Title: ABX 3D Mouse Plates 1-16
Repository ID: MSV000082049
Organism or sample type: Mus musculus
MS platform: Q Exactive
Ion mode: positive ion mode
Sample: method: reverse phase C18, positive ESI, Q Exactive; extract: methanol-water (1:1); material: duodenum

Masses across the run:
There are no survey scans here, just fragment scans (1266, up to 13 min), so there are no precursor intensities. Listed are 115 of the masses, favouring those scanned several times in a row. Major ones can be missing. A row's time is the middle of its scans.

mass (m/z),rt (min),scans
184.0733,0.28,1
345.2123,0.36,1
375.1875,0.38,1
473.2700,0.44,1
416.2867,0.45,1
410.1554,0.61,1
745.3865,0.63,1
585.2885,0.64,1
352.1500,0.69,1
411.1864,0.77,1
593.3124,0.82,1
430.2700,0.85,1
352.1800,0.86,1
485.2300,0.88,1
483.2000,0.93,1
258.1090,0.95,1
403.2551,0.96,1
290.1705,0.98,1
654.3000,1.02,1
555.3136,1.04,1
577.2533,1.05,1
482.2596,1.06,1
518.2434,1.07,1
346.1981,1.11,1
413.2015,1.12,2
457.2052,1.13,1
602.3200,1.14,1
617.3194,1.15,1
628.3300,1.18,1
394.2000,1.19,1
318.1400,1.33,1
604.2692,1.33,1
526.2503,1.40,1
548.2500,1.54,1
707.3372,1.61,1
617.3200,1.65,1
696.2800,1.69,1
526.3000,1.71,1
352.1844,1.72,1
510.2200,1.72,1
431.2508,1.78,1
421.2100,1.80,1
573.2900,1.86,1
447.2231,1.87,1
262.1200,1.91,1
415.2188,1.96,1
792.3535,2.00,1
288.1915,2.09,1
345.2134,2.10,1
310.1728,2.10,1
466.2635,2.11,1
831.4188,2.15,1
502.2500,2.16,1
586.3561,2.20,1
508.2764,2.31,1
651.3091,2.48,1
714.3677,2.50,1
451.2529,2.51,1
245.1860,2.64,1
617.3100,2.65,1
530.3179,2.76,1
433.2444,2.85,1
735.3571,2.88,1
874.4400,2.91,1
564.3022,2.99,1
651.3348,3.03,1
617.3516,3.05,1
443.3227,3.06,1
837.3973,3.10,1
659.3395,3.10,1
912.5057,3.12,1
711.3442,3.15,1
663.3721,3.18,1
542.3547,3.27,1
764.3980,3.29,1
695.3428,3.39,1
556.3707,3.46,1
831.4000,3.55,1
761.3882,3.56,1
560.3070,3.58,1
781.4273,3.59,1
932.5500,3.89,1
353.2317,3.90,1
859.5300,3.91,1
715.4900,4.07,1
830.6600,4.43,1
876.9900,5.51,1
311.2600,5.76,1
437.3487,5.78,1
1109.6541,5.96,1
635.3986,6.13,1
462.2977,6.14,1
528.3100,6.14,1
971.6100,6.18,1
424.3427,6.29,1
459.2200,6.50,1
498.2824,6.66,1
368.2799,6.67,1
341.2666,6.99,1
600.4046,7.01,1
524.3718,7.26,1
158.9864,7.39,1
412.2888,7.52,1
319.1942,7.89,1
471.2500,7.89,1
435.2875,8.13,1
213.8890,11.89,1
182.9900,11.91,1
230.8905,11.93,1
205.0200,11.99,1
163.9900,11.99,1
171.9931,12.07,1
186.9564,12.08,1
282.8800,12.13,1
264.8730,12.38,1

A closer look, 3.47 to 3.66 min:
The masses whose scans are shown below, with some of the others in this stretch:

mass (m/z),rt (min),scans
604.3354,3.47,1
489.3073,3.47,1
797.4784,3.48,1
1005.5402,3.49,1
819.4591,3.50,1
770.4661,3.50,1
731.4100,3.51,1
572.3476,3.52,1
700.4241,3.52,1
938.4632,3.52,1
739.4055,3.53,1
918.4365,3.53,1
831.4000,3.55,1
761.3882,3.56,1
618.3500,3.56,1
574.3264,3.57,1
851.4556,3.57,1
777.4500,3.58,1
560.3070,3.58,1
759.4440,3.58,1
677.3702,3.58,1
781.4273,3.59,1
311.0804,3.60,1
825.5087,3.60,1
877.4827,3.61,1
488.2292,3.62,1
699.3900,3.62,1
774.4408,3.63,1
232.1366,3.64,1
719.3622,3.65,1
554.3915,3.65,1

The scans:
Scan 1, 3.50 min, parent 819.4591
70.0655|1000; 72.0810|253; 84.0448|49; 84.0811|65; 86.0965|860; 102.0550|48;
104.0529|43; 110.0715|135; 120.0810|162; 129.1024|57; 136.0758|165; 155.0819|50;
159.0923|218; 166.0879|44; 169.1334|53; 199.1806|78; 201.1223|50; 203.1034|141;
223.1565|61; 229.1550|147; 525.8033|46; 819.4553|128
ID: Low-mass fragments fit 159.0923 C10H11N2+, 136.0758 C8H10NO+, 120.0810 C8H10N+, 110.0715 C5H8N3+, 86.0965 C5H12N+, 84.0811 C5H10N+, 72.0810 C4H10N+, 70.0655 C4H8N+. Often a marker: 159.0923 (tryptophan immonium), 136.0758 (tyrosine immonium), 120.0810 (phenylalanine immonium); isomers are possible. No confident formula. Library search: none.

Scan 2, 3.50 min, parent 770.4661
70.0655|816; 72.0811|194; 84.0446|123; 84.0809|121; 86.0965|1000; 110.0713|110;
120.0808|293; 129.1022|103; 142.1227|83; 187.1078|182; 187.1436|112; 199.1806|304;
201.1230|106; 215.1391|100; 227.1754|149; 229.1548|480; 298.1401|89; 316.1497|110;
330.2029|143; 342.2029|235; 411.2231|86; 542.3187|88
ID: Low-mass fragments fit 142.1227 C8H16NO+, 120.0808 C8H10N+, 110.0713 C5H8N3+, 86.0965 C5H12N+, 84.0809 C5H10N+, 84.0446 C4H6NO+, 72.0811 C4H10N+, 70.0655 C4H8N+. Often a marker: 120.0808 (phenylalanine immonium), 86.0965 (leucine or isoleucine immonium), 70.0655 (proline immonium); isomers are possible. No confident formula. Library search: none.

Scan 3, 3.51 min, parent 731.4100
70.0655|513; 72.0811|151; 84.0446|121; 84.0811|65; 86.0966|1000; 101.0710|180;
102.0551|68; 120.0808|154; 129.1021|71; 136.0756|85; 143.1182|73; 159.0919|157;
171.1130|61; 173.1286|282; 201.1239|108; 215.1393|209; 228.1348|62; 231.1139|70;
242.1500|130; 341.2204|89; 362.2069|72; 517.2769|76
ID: Best ion formula, uncertain: C35H55N8O9+. A better scan would help confirm this. Confidence 0.64.
Peak formulas, by exact mass:
m/z 517.2769 C25H37N6O6+
m/z 362.2069 C19H28N3O4+
m/z 341.2204 C17H25N8+
m/z 242.1500 C11H20N3O3+
m/z 231.1139 C13H15N2O2+
m/z 228.1348 C10H18N3O3+
m/z 215.1393 C10H19N2O3+
m/z 201.1239 C9H17N2O3+
m/z 173.1286 C8H17N2O2+
m/z 171.1130 C8H15N2O2+
m/z 159.0919 C10H11N2+
m/z 143.1182 C7H15N2O+
m/z 136.0756 C8H10NO+
m/z 120.0808 C8H10N+
m/z 102.0551 C4H8NO2+
m/z 101.0710 C4H9N2O+
m/z 86.0966 C5H12N+
m/z 84.0811 C5H10N+
m/z 84.0446 C4H6NO+
m/z 72.0811 C4H10N+
m/z 70.0655 C4H8N+
Possible structures for C35H54N8O9 [M+H]+ (probability):
CC(C)CC(N)C(=O)N1CCCC1C(=O)NC(Cc1ccccc1)C(=O)NC(CC(N)=O)C(=O)NC(CCC(N)=O)C(=O)NC(CC(C)C)C(=O)O 0.15
none of these 0.85

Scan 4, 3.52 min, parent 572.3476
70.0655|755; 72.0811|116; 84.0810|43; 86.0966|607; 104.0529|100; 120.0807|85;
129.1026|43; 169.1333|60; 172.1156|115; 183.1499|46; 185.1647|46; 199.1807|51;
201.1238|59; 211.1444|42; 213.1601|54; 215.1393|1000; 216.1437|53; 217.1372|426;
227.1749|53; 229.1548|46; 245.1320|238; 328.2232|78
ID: Likely formula C27H49N5O6S ([M+H]+, ion C27H50N5O6S+). Confidence 0.99. Class: Polypeptides.
Peak formulas, by exact mass:
m/z 328.2232 C16H30N3O4+
m/z 229.1548 C11H21N2O3+
m/z 227.1749 C12H23N2O2+
m/z 217.1372 C10H21N2OS+
m/z 215.1393 C10H19N2O3+
m/z 213.1601 C11H21N2O2+
m/z 211.1444 C11H19N2O2+
m/z 201.1238 C9H17N2O3+
m/z 199.1807 C11H23N2O+
m/z 185.1647 C10H21N2O+
m/z 183.1499 C10H19N2O+
m/z 172.1156 C9H18NS+
m/z 169.1333 C9H17N2O+
m/z 120.0807 C8H10N+
m/z 104.0529 C4H10NS+
m/z 86.0966 C5H12N+
m/z 84.0810 C5H10N+
m/z 72.0811 C4H10N+
m/z 70.0655 C4H8N+

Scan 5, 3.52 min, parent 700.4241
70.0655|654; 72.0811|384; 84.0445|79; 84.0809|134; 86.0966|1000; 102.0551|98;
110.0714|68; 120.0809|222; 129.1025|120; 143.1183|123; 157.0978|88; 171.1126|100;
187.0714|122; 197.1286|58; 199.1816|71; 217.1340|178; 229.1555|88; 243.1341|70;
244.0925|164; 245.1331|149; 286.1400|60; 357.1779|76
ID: Best ion formula, uncertain: C32H58N7O10+. A better scan would help confirm this. Confidence 0.76.
Peak formulas, by exact mass:
m/z 357.1779 C15H25N4O6+
m/z 245.1331 C19H17+
m/z 244.0925 C9H14N3O5+
m/z 243.1341 C11H19N2O4+
m/z 229.1555 C11H21N2O3+
m/z 217.1340 C13H17N2O+
m/z 199.1816 C11H23N2O+
m/z 197.1286 C10H17N2O2+
m/z 187.0714 C7H11N2O4+
m/z 171.1126 C8H15N2O2+
m/z 157.0978 C7H13N2O2+
m/z 143.1183 C7H15N2O+
m/z 120.0809 C8H10N+
m/z 110.0714 C5H8N3+
m/z 102.0551 C4H8NO2+
m/z 86.0966 C5H12N+
m/z 84.0809 C5H10N+
m/z 84.0445 C4H6NO+
m/z 72.0811 C4H10N+
m/z 70.0655 C4H8N+

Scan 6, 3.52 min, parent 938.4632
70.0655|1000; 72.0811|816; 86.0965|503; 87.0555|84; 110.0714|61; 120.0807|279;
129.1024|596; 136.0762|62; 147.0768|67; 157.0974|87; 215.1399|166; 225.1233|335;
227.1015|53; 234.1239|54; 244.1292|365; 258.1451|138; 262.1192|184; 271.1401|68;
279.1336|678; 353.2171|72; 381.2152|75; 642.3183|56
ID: Low-mass fragments fit 157.0974 C7H13N2O2+, 147.0768 C5H11N2O3+, 136.0762 C8H10NO+, 120.0807 C8H10N+, 110.0714 C5H8N3+, 87.0555 C3H7N2O+, 86.0965 C5H12N+, 72.0811 C4H10N+, 70.0655 C4H8N+. Often a marker: 120.0807 (phenylalanine immonium), 86.0965 (leucine or isoleucine immonium), 70.0655 (proline immonium); isomers are possible. No confident formula. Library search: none.

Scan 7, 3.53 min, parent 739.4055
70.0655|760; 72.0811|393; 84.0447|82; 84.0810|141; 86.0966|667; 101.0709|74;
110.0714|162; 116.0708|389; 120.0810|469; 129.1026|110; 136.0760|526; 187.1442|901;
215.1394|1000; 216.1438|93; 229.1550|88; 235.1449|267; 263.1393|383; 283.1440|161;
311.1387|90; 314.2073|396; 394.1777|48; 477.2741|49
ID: Low-mass fragments fit 136.0760 C8H10NO+, 120.0810 C8H10N+, 116.0708 C5H10NO2+, 110.0714 C5H8N3+, 101.0709 C4H9N2O+, 86.0966 C5H12N+, 84.0810 C5H10N+, 84.0447 C4H6NO+, 72.0811 C4H10N+, 70.0655 C4H8N+. Often a marker: 136.0760 (tyrosine immonium), 120.0810 (phenylalanine immonium), 110.0714 (histidine immonium); isomers are possible. No confident formula. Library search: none.

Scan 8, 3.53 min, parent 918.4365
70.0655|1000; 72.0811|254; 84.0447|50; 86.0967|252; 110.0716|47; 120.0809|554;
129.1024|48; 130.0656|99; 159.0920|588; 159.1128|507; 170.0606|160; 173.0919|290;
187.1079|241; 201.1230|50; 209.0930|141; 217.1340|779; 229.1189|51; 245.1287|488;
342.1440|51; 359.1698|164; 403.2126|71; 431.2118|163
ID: Low-mass fragments fit 173.0919 C7H13N2O3+, 159.1128 C7H15N2O2+, 159.0920 C10H11N2+, 130.0656 C9H8N+, 120.0809 C8H10N+, 86.0967 C5H12N+, 84.0447 C4H6NO+, 72.0811 C4H10N+, 70.0655 C4H8N+. Often a marker: 159.0920 (tryptophan immonium), 120.0809 (phenylalanine immonium), 86.0967 (leucine or isoleucine immonium); isomers are possible. No confident formula. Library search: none.

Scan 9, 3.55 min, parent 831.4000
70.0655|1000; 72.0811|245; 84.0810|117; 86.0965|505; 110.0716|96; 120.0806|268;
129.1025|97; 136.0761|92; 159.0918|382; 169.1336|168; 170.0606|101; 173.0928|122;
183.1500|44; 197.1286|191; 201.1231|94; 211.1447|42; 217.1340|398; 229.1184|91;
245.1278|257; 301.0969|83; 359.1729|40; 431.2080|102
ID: Low-mass fragments fit 169.1336 C9H17N2O+, 159.0918 C10H11N2+, 136.0761 C8H10NO+, 120.0806 C8H10N+, 86.0965 C5H12N+, 84.0810 C5H10N+, 72.0811 C4H10N+, 70.0655 C4H8N+. Often a marker: 159.0918 (tryptophan immonium), 120.0806 (phenylalanine immonium), 86.0965 (leucine or isoleucine immonium); isomers are possible. No confident formula. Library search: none.

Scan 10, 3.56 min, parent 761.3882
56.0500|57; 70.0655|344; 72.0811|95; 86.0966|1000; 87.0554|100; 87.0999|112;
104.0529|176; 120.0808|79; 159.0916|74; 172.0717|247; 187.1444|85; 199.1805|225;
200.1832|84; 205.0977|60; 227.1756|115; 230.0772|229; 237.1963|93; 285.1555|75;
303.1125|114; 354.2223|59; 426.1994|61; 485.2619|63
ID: Low-mass fragments fit 172.0717 C6H10N3O3+, 159.0916 C10H11N2+, 120.0808 C8H10N+, 87.0554 C3H7N2O+, 86.0966 C5H12N+, 72.0811 C4H10N+, 70.0655 C4H8N+, 56.0500 C3H6N+. Often a marker: 86.0966 (leucine or isoleucine immonium), 70.0655 (proline immonium); isomers are possible. No confident formula. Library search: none.

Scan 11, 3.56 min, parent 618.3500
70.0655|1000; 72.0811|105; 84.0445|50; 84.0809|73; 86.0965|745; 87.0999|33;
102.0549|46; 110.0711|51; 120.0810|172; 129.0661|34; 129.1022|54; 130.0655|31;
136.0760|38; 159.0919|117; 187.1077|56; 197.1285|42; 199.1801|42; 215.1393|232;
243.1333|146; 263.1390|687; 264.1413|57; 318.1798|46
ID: Composition C31H48N5O8+; not identified further. Confidence 0.97. Class: Polypeptides.
Peak formulas, by exact mass:
m/z 263.1390 C14H19N2O3+
m/z 243.1333 C11H19N2O4+
m/z 215.1393 C10H19N2O3+
m/z 199.1801 C11H23N2O+
m/z 197.1285 C10H17N2O2+
m/z 187.1077 C8H15N2O3+
m/z 159.0919 C10H11N2+
m/z 120.0810 C8H10N+
m/z 110.0711 C5H8N3+
m/z 102.0549 C4H8NO2+
m/z 86.0965 C5H12N+
m/z 84.0809 C5H10N+
m/z 84.0445 C4H6NO+
m/z 72.0811 C4H10N+
m/z 70.0655 C4H8N+

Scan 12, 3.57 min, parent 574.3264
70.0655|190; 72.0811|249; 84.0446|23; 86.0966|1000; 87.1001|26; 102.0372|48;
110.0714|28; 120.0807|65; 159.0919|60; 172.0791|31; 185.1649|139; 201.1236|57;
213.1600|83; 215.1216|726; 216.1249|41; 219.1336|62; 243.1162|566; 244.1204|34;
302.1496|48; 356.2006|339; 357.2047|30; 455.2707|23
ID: Best ion formula, uncertain: C26H48N5O7S+. Confidence 0.76.
Peak formulas, by exact mass:
m/z 356.2006 C17H30N3O3S+
m/z 219.1336 C9H19N2O4+
m/z 215.1216 C10H19N2OS+
m/z 213.1600 C11H21N2O2+
m/z 201.1236 C9H17N2O3+
m/z 185.1649 C10H21N2O+
m/z 159.0919 C10H11N2+
m/z 120.0807 C8H10N+
m/z 102.0372 C4H8NS+
m/z 86.0966 C5H12N+
m/z 72.0811 C4H10N+
m/z 70.0655 C4H8N+

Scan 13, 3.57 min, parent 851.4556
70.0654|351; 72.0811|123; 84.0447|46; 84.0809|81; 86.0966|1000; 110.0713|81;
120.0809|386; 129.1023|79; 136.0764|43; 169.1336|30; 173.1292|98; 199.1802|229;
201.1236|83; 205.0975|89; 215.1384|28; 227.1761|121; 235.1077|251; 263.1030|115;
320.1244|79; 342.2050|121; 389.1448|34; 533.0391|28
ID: Low-mass fragments fit 120.0809 C8H10N+, 110.0713 C5H8N3+, 86.0966 C5H12N+, 84.0809 C5H10N+, 72.0811 C4H10N+, 70.0654 C4H8N+. Often a marker: 120.0809 (phenylalanine immonium), 86.0966 (leucine or isoleucine immonium), 70.0654 (proline immonium); isomers are possible. No confident formula. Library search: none.

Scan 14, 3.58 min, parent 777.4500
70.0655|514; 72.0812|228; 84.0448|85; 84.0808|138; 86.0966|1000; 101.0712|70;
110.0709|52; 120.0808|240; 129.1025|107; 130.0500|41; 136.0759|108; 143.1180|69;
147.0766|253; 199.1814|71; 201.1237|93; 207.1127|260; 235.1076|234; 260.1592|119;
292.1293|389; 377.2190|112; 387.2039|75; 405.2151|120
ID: Low-mass fragments fit 147.0766 C5H11N2O3+, 143.1180 C7H15N2O+, 136.0759 C8H10NO+, 120.0808 C8H10N+, 110.0709 C5H8N3+, 101.0712 C4H9N2O+, 86.0966 C5H12N+, 84.0808 C5H10N+, 84.0448 C4H6NO+, 72.0812 C4H10N+, 70.0655 C4H8N+. Often a marker: 120.0808 (phenylalanine immonium), 86.0966 (leucine or isoleucine immonium), 70.0655 (proline immonium); isomers are possible. No confident formula. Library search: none.

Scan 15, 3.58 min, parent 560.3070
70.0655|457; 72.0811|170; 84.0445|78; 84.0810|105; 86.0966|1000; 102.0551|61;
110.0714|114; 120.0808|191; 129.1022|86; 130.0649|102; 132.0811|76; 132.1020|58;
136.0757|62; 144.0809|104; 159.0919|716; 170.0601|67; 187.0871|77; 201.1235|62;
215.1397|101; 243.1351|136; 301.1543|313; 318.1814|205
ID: Likely formula C28H41N5O7 ([M+H]+, ion C28H42N5O7+). Confidence 0.98.
Peak formulas, by exact mass:
m/z 318.1814 C17H24N3O3+
m/z 301.1543 C17H21N2O3+
m/z 243.1351 C11H19N2O4+
m/z 215.1397 C10H19N2O3+
m/z 201.1235 C9H17N2O3+
m/z 187.0871 C11H11N2O+
m/z 170.0601 C11H8NO+
m/z 159.0919 C10H11N2+
m/z 144.0809 C10H10N+
m/z 136.0757 C8H10NO+
m/z 132.1020 C6H14NO2+
m/z 132.0811 C9H10N+
m/z 130.0649 C9H8N+
m/z 120.0808 C8H10N+
m/z 110.0714 C5H8N3+
m/z 102.0551 C4H8NO2+
m/z 86.0966 C5H12N+
m/z 84.0810 C5H10N+
m/z 84.0445 C4H6NO+
m/z 72.0811 C4H10N+
m/z 70.0655 C4H8N+

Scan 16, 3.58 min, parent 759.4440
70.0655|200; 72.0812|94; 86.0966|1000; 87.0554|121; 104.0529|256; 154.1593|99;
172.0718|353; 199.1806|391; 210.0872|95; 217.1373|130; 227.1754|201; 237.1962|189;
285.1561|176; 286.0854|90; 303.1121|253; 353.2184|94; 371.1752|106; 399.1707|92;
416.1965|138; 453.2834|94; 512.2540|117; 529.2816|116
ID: Low-mass fragments fit 172.0718 C6H10N3O3+, 154.1593 C10H20N+, 87.0554 C3H7N2O+, 86.0966 C5H12N+, 72.0812 C4H10N+, 70.0655 C4H8N+. Often a marker: 86.0966 (leucine or isoleucine immonium), 70.0655 (proline immonium); isomers are possible. No confident formula. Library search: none.

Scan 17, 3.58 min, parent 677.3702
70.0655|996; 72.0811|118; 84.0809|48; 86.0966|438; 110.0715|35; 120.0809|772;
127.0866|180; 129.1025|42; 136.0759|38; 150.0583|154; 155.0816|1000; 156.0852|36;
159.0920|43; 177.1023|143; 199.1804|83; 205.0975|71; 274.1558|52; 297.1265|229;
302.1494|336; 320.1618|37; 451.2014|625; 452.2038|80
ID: Best ion formula, uncertain: C33H53N6O7S+. Confidence 0.62.
Peak formulas, by exact mass:
m/z 451.2014 C21H31N4O5S+
m/z 274.1558 C15H20N3O2+
m/z 205.0975 C11H13N2O2+
m/z 199.1804 C11H23N2O+
m/z 177.1023 C10H13N2O+
m/z 159.0920 C10H11N2+
m/z 155.0816 C7H11N2O2+
m/z 150.0583 C5H12NO2S+
m/z 127.0866 C6H11N2O+
m/z 120.0809 C8H10N+
m/z 86.0966 C5H12N+
m/z 84.0809 C5H10N+
m/z 72.0811 C4H10N+
m/z 70.0655 C4H8N+

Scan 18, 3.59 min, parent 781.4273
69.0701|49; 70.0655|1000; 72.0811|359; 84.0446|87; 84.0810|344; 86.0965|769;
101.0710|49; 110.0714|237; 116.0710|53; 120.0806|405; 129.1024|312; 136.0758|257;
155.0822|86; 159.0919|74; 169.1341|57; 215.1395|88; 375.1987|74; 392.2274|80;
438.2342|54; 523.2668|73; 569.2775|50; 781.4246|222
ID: Low-mass fragments fit 169.1341 C9H17N2O+, 159.0919 C10H11N2+, 136.0758 C8H10NO+, 120.0806 C8H10N+, 116.0710 C5H10NO2+, 110.0714 C5H8N3+, 86.0965 C5H12N+, 84.0810 C5H10N+, 84.0446 C4H6NO+, 72.0811 C4H10N+, 70.0655 C4H8N+. Often a marker: 136.0758 (tyrosine immonium), 120.0806 (phenylalanine immonium), 110.0714 (histidine immonium); isomers are possible. No confident formula. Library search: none.

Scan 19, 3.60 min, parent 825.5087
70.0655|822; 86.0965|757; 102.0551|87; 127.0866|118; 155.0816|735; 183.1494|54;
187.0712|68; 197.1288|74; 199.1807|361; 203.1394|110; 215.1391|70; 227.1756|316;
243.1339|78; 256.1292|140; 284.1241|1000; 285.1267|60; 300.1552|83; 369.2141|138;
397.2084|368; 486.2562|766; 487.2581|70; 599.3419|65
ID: Best ion formula, uncertain: C39H69N8O11+. Confidence 0.77.
Peak formulas, by exact mass:
m/z 486.2562 C21H36N5O8+
m/z 300.1552 C13H22N3O5+
m/z 284.1241 C12H18N3O5+
m/z 256.1292 C11H18N3O4+
m/z 243.1339 C11H19N2O4+
m/z 227.1756 C12H23N2O2+
m/z 215.1391 C10H19N2O3+
m/z 203.1394 C9H19N2O3+
m/z 199.1807 C11H23N2O+
m/z 197.1288 C10H17N2O2+
m/z 187.0712 C7H11N2O4+
m/z 183.1494 C10H19N2O+
m/z 155.0816 C7H11N2O2+
m/z 127.0866 C6H11N2O+
m/z 102.0551 C4H8NO2+
m/z 86.0965 C5H12N+
m/z 70.0655 C4H8N+

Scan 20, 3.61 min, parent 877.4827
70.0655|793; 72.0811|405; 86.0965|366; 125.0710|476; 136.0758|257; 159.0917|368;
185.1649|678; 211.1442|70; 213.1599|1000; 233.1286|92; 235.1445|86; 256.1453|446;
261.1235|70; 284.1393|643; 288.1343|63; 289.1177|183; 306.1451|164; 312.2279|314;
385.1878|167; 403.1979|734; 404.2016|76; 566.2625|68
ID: [M+H]+ of C45H64N8O10; probably Spinorphin, CC(C)CC(N)C(=O)NC(C(=O)NC(C(=O)NC(Cc1ccc(O)cc1)C(=O)N1CCCC1C(=O)NC(Cc1c[nH]c2ccccc12)C(=O)NC(C(=O)O)C(C)O)C(C)C)C(C)C or a near isomer. Confidence 0.72. Class: Polypeptides.
Peak formulas, by exact mass:
m/z 566.2625 C29H36N5O7+
m/z 312.2279 C16H30N3O3+
m/z 289.1177 C15H17N2O4+
m/z 288.1343 C15H18N3O3+
m/z 284.1393 C16H18N3O2+
m/z 261.1235 C14H17N2O3+
m/z 256.1453 C15H18N3O+
m/z 235.1445 C13H19N2O2+
m/z 233.1286 C13H17N2O2+
m/z 213.1599 C11H21N2O2+
m/z 211.1442 C11H19N2O2+
m/z 185.1649 C10H21N2O+
m/z 159.0917 C10H11N2+
m/z 136.0758 C8H10NO+
m/z 125.0710 C6H9N2O+
m/z 86.0965 C5H12N+
m/z 72.0811 C4H10N+
m/z 70.0655 C4H8N+

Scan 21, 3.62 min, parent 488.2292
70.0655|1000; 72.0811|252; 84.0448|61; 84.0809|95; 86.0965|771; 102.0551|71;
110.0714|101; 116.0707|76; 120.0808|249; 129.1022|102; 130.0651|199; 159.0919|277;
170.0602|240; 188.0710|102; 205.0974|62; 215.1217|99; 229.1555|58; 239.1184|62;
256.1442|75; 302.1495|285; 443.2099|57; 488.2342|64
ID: [M+H]+ of C27H29N5O4; probably NC(Cc1c[nH]c2ccccc12)C(=O)N1CCCC1C(=O)NC(Cc1c[nH]c2ccccc12)C(=O)O or a near isomer. Confidence 0.71.
Peak formulas, by exact mass:
m/z 488.2342 C27H30N5O4+ (precursor)
m/z 443.2099 C26H27N4O3+ (loss of CH3NO)
m/z 302.1495 C16H20N3O3+
m/z 256.1442 C15H18N3O+
m/z 239.1184 C15H15N2O+
m/z 229.1555 C11H21N2O3+
m/z 205.0974 C11H13N2O2+
m/z 188.0710 C11H10NO2+
m/z 170.0602 C11H8NO+
m/z 159.0919 C10H11N2+
m/z 130.0651 C9H8N+
m/z 120.0808 C8H10N+
m/z 116.0707 C5H10NO2+
m/z 110.0714 C5H8N3+
m/z 102.0551 C4H8NO2+
m/z 86.0965 C5H12N+
m/z 84.0809 C5H10N+
m/z 84.0448 C4H6NO+
m/z 72.0811 C4H10N+
m/z 70.0655 C4H8N+

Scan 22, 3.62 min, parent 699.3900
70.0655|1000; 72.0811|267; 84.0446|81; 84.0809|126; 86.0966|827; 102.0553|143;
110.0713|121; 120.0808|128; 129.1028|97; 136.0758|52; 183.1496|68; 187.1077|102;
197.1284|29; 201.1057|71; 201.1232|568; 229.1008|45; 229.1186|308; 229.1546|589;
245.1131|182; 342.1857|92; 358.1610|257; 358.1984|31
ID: Composition C30H56N6NaO11+; not identified further. Another ion of the same compound would help confirm this. Confidence 0.91.
Peak formulas, by exact mass:
m/z 342.1857 C24H24NO+
m/z 229.1546 C11H21N2O3+
m/z 229.1186 C10H17N2O4+
m/z 229.1008 C18H13+
m/z 201.1232 C9H17N2O3+
m/z 187.1077 C8H15N2O3+
m/z 183.1496 C10H19N2O+
m/z 136.0758 C8H10NO+
m/z 120.0808 C8H10N+
m/z 110.0713 C5H8N3+
m/z 102.0553 C4H8NO2+
m/z 86.0966 C5H12N+
m/z 84.0809 C5H10N+
m/z 84.0446 C4H6NO+
m/z 72.0811 C4H10N+
m/z 70.0655 C4H8N+

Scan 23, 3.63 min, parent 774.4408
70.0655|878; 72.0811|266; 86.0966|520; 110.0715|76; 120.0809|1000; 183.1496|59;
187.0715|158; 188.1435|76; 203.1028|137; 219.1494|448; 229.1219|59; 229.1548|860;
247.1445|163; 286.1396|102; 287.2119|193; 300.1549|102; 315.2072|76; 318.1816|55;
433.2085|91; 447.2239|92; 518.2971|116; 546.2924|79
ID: Likely formula C38H59N7O10 ([M+H]+, ion C38H60N7O10+). Confidence 0.88.
Peak formulas, by exact mass:
m/z 546.2924 C27H40N5O7+
m/z 318.1816 C17H24N3O3+
m/z 315.2072 C19H27N2O2+
m/z 300.1549 C13H22N3O5+
m/z 287.2119 C18H27N2O+
m/z 286.1396 C12H20N3O5+
m/z 247.1445 C14H19N2O2+
m/z 229.1548 C11H21N2O3+
m/z 229.1219 C15H17O2+
m/z 219.1494 C13H19N2O+
m/z 203.1028 C8H15N2O4+
m/z 188.1435 C13H18N+
m/z 187.0715 C7H11N2O4+
m/z 183.1496 C10H19N2O+
m/z 120.0809 C8H10N+
m/z 110.0715 C5H8N3+
m/z 86.0966 C5H12N+
m/z 72.0811 C4H10N+
m/z 70.0655 C4H8N+

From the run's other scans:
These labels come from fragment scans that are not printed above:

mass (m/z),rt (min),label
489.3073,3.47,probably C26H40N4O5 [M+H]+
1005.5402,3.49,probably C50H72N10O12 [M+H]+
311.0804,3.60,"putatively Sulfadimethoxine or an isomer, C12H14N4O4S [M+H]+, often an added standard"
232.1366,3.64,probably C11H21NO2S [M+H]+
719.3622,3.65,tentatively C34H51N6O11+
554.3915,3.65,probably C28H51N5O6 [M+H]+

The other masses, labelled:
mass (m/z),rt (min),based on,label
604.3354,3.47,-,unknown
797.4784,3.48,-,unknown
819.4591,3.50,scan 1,unknown
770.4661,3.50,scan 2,unknown
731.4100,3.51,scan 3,tentatively C35H55N8O9+
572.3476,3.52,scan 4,probably C27H49N5O6S [M+H]+
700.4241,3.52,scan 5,tentatively C32H58N7O10+
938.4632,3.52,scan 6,unknown
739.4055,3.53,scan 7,unknown
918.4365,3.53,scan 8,unknown
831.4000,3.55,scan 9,unknown
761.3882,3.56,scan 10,unknown
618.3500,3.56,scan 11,C31H48N5O8+
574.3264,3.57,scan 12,tentatively C26H48N5O7S+
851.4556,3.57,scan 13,unknown
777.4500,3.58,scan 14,unknown
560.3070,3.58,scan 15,probably C28H41N5O7 [M+H]+
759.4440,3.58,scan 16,unknown
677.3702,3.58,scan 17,tentatively C33H53N6O7S+
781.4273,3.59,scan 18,unknown
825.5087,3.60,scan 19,tentatively C39H69N8O11+
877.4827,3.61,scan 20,"likely Spinorphin or an isomer, C45H64N8O10 [M+H]+"
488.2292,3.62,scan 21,"likely NC(Cc1c[nH]c2ccccc12)C(=O)N1CCCC1C(=O)NC(Cc1c[nH]c2ccccc12)C(=O)O or an isomer, C27H29N5O4 [M+H]+"
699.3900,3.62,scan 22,probably C30H56N6NaO11+
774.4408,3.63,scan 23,probably C38H59N7O10 [M+H]+